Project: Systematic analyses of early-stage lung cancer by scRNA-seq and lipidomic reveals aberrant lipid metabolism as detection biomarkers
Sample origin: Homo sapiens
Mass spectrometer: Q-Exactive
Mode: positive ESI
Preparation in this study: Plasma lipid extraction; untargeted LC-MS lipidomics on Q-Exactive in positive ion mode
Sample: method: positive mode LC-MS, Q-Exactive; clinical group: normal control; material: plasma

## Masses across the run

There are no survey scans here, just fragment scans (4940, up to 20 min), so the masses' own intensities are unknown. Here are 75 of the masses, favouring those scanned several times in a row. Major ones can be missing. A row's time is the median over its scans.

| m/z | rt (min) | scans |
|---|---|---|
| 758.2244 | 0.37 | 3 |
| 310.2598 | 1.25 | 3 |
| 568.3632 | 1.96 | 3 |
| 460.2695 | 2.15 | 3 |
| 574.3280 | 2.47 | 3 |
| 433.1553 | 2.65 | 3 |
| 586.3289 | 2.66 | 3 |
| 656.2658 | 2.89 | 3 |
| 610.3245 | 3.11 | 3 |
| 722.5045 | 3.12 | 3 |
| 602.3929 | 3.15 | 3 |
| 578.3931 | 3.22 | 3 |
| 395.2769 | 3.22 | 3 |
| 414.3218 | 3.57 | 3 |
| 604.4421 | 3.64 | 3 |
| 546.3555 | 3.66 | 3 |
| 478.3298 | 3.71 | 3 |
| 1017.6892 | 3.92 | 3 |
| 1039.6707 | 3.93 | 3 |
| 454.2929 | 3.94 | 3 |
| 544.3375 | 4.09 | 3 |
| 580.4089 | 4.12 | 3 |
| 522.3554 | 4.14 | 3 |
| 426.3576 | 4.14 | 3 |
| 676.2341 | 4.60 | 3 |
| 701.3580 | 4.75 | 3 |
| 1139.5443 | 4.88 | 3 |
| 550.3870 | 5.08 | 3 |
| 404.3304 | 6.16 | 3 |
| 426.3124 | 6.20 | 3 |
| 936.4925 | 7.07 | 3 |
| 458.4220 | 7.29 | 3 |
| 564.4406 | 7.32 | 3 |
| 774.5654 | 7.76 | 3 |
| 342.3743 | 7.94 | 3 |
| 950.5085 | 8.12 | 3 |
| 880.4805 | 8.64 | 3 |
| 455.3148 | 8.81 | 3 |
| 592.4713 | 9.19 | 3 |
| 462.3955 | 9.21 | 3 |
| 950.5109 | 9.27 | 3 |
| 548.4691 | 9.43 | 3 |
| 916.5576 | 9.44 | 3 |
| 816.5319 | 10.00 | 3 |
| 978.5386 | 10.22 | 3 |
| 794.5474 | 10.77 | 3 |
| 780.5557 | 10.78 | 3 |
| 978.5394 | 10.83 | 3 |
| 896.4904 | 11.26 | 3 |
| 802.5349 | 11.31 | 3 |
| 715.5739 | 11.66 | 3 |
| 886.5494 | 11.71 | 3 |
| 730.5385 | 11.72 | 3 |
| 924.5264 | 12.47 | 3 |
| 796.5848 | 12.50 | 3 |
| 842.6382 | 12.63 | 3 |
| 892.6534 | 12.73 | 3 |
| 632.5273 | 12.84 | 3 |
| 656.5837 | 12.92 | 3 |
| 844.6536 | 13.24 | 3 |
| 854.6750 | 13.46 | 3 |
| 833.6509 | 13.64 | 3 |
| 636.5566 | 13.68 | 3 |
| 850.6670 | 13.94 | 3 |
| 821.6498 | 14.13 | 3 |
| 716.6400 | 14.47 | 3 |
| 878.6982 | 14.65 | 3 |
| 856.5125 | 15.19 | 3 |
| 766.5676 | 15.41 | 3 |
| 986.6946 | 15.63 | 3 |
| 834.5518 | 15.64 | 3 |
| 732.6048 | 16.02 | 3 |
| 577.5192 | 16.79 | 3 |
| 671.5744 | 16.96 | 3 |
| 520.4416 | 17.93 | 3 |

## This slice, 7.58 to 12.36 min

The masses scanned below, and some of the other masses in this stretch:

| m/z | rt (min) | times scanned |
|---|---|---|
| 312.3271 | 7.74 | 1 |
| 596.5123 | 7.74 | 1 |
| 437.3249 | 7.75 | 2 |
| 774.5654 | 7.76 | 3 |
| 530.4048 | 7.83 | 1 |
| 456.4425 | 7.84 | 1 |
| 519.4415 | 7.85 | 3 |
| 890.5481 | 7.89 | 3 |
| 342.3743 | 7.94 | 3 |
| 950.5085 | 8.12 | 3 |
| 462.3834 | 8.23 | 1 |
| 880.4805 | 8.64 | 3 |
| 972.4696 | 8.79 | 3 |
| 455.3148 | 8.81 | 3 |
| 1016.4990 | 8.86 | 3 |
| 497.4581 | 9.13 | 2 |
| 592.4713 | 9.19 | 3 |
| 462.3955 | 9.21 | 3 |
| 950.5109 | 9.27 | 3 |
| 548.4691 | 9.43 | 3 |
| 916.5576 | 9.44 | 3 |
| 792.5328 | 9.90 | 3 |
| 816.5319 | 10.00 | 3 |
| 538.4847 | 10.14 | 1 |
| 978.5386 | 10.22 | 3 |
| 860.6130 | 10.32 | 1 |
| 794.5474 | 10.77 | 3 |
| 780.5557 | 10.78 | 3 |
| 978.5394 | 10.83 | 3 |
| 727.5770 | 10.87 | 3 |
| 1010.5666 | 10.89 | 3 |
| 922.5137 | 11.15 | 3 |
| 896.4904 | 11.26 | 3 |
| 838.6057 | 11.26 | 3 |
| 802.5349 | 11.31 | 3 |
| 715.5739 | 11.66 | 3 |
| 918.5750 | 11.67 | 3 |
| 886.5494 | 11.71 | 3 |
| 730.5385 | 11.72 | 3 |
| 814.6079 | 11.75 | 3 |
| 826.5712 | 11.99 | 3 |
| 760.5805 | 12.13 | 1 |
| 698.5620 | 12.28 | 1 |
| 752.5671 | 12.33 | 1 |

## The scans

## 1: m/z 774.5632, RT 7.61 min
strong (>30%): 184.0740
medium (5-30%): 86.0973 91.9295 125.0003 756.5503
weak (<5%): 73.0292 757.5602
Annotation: Probably PC 34:2;O, C42H80NO9P, as [M+H]+. Estimated probability 0.86.
Fragment ions: 125.0003 C2H6O4P+; 86.0973 C5H12N+; 73.0292 C3H5O2+

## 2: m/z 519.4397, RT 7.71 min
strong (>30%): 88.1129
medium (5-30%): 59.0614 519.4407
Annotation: The ion is C31H60NaO4+. This ion alone may not settle the call. Some main peaks are unassigned, so the spectrum may be mixed.

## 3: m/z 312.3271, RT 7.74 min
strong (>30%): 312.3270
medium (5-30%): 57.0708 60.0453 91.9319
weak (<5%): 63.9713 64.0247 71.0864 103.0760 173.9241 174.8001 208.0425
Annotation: Tentative composition C20H42NO+. This scan alone may not settle the call.

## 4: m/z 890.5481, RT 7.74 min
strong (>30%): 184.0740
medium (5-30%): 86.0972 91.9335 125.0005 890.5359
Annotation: Tentative composition C47H82NNaO11P+. This ion alone may not settle the call. Estimated probability 0.53.
Fragment ions: 86.0972 C5H12N+

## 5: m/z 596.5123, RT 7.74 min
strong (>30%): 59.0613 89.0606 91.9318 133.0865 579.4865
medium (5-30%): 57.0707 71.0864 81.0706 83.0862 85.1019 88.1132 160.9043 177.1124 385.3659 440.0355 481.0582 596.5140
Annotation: [M+NH4]+ of C32H66O8; a weak lead is CCCCCCCCCCCCCCCCCCOCCOCCOCCOCCOCCOCCOCCO or something close to it. Estimated probability 0.59. Likely class: Organooxygen compounds.
Fragment ions: 596.5140 C32H70NO8+ precursor; 579.4865 C32H67O8+ (loss of NH3); 85.1019 C6H13+; 83.0862 C6H11+; 81.0706 C6H9+; 71.0864 C5H11+; 57.0707 C4H9+

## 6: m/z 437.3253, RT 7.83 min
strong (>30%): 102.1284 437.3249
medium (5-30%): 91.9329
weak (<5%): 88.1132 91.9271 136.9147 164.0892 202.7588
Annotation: Small ions: 102.1284 C6H16N+, 88.1132 C5H14N+.

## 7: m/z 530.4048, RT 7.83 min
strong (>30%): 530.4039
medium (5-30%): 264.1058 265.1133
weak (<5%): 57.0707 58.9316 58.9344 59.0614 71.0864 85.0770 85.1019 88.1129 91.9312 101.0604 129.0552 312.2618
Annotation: Small ions: 88.1129 C5H14N+, 85.1019 C6H13+, 85.0770 C4H9N2+, 71.0864 C5H11+, 59.0614 C2H7N2+, 57.0707 C4H9+.

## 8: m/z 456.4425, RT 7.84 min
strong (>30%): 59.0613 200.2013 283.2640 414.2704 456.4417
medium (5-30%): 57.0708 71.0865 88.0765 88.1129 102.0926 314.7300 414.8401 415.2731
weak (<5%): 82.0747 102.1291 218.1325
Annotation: Tentative composition C28H58NO3+. Estimated probability 0.89.
Fragment ions: 456.4417 C28H58NO3+ precursor; 283.2640 C18H35O2+; 200.2013 C12H26NO+; 71.0865 C5H11+; 57.0708 C4H9+

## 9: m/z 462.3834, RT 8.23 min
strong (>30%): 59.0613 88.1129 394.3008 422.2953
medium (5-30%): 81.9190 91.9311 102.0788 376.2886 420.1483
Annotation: Small ions: 88.1129 C5H14N+, 59.0613 C2H7N2+.

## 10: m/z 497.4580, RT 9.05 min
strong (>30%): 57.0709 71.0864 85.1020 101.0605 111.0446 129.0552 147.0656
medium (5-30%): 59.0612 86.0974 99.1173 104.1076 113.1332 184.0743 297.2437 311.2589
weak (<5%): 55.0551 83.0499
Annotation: Small ions: 113.1332 C8H17+, 104.1076 C5H14NO+, 99.1173 C7H15+, 86.0974 C5H12N+, 85.1020 C6H13+, 71.0864 C5H11+, 59.0612 C2H7N2+, 57.0709 C4H9+.

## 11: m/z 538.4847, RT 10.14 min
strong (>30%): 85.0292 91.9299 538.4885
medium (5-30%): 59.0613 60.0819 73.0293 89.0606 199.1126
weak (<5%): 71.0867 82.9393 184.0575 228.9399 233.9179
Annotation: The ion is C33H64NO4+. Estimated probability 0.99. Likely class: Fatty Acyls.
Fragment ions: 538.4885 C33H64NO4+ precursor; 199.1126 C14H15O+; 85.0292 C4H5O2+; 73.0293 C3H5O2+; 71.0867 C5H11+; 60.0819 C3H10N+

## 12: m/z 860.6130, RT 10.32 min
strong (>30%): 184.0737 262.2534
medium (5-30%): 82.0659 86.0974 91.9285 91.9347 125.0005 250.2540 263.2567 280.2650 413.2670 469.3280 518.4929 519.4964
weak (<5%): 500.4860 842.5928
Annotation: PC 42:7, C50H86NO8P, [M+H]+; phosphatidylcholine by its class-specific fragments.
Fragment ions: 500.4860 C34H62NO+; 413.2670 C19H42O7P+; 280.2650 C18H34NO+; 262.2534 C18H32N+; 250.2540 C17H32N+; 125.0005 C2H6O4P+; 86.0974 C5H12N+; 82.0659 C5H8N+

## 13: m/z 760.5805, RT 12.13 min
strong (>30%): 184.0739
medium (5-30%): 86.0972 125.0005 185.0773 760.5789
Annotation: The ion is C42H83NO8P+. Estimated probability 0.99. Likely class: Glycerophospholipids.
Fragment ions: 125.0005 C2H6O4P+; 86.0972 C5H12N+

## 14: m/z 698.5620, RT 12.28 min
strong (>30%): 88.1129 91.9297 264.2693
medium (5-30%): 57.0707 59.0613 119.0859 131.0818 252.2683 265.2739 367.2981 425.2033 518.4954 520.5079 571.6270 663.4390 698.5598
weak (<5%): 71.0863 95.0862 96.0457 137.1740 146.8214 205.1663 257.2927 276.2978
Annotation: A weak lead: HexCer 34:2;O2, C40H75NO8, [M+H]+. Estimated probability 0.66.
Fragment ions: 698.5598 C40H76NO8+ precursor; 520.5079 C34H66NO2+; 518.4954 C34H64NO2+; 264.2693 C18H34N+; 252.2683 C17H34N+; 119.0859 C9H11+; 96.0457 C5H6NO+; 95.0862 C7H11+; 88.1129 C5H14N+; 71.0863 C5H11+; 57.0707 C4H9+

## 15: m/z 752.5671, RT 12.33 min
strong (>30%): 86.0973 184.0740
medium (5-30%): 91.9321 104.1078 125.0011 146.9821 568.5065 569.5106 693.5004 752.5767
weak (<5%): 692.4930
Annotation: Ranked ion formulas (unconfirmed): C41H79NNaO9+ 0.23. Precursor loses C3H9N to 693.5004. Small ions: 104.1078 C5H14NO+, 86.0973 C5H12N+.

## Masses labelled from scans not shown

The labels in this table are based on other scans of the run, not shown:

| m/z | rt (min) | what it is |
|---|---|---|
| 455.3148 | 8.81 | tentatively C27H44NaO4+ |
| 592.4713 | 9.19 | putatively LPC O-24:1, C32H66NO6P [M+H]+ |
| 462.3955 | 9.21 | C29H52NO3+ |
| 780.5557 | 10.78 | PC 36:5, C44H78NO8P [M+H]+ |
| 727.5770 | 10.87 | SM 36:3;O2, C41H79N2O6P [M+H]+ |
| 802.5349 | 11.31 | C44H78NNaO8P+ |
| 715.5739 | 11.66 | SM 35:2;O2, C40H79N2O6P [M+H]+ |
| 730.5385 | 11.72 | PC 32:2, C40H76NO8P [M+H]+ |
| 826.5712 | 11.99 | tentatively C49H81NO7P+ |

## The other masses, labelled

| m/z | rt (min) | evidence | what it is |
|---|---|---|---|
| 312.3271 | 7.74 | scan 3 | tentatively C20H42NO+ |
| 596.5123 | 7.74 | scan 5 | tentatively CCCCCCCCCCCCCCCCCCOCCOCCOCCOCCOCCOCCOCCO or an isomer, C32H66O8 [M+NH4]+, usually a lab contaminant |
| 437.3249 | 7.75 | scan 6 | unassigned |
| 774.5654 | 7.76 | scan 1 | likely PC 34:2;O, C42H80NO9P [M+H]+ |
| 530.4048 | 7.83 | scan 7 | unassigned |
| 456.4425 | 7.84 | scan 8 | tentatively C28H58NO3+ |
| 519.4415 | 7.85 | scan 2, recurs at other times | probably C31H60NaO4+ (the spectrum may be mixed) (perhaps background, or a peak's tail) |
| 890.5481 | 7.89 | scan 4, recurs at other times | tentatively C47H82NNaO11P+ (perhaps background, or a peak's tail) |
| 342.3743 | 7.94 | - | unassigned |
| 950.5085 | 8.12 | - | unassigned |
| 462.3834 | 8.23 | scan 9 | unassigned |
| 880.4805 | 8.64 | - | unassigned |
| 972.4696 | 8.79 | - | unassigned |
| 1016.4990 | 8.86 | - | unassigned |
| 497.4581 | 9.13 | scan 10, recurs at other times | unassigned (perhaps background, or a peak's tail) |
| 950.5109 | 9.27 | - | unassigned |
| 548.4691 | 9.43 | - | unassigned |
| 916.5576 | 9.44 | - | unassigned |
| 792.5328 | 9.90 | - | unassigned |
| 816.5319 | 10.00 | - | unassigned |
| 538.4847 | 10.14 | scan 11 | C33H64NO4+ |
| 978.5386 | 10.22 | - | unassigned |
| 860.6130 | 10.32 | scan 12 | PC 42:7, C50H86NO8P [M+H]+ |
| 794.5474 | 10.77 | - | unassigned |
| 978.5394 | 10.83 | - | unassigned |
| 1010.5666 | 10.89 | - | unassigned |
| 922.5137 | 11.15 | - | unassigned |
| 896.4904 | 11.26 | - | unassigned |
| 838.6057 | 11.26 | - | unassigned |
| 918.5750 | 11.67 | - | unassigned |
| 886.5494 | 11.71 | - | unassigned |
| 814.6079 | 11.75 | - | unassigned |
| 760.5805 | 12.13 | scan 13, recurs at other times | C42H83NO8P+ (perhaps background, or a peak's tail) |
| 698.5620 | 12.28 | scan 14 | tentatively HexCer 34:2;O2, C40H75NO8 [M+H]+ |
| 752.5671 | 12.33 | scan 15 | unassigned |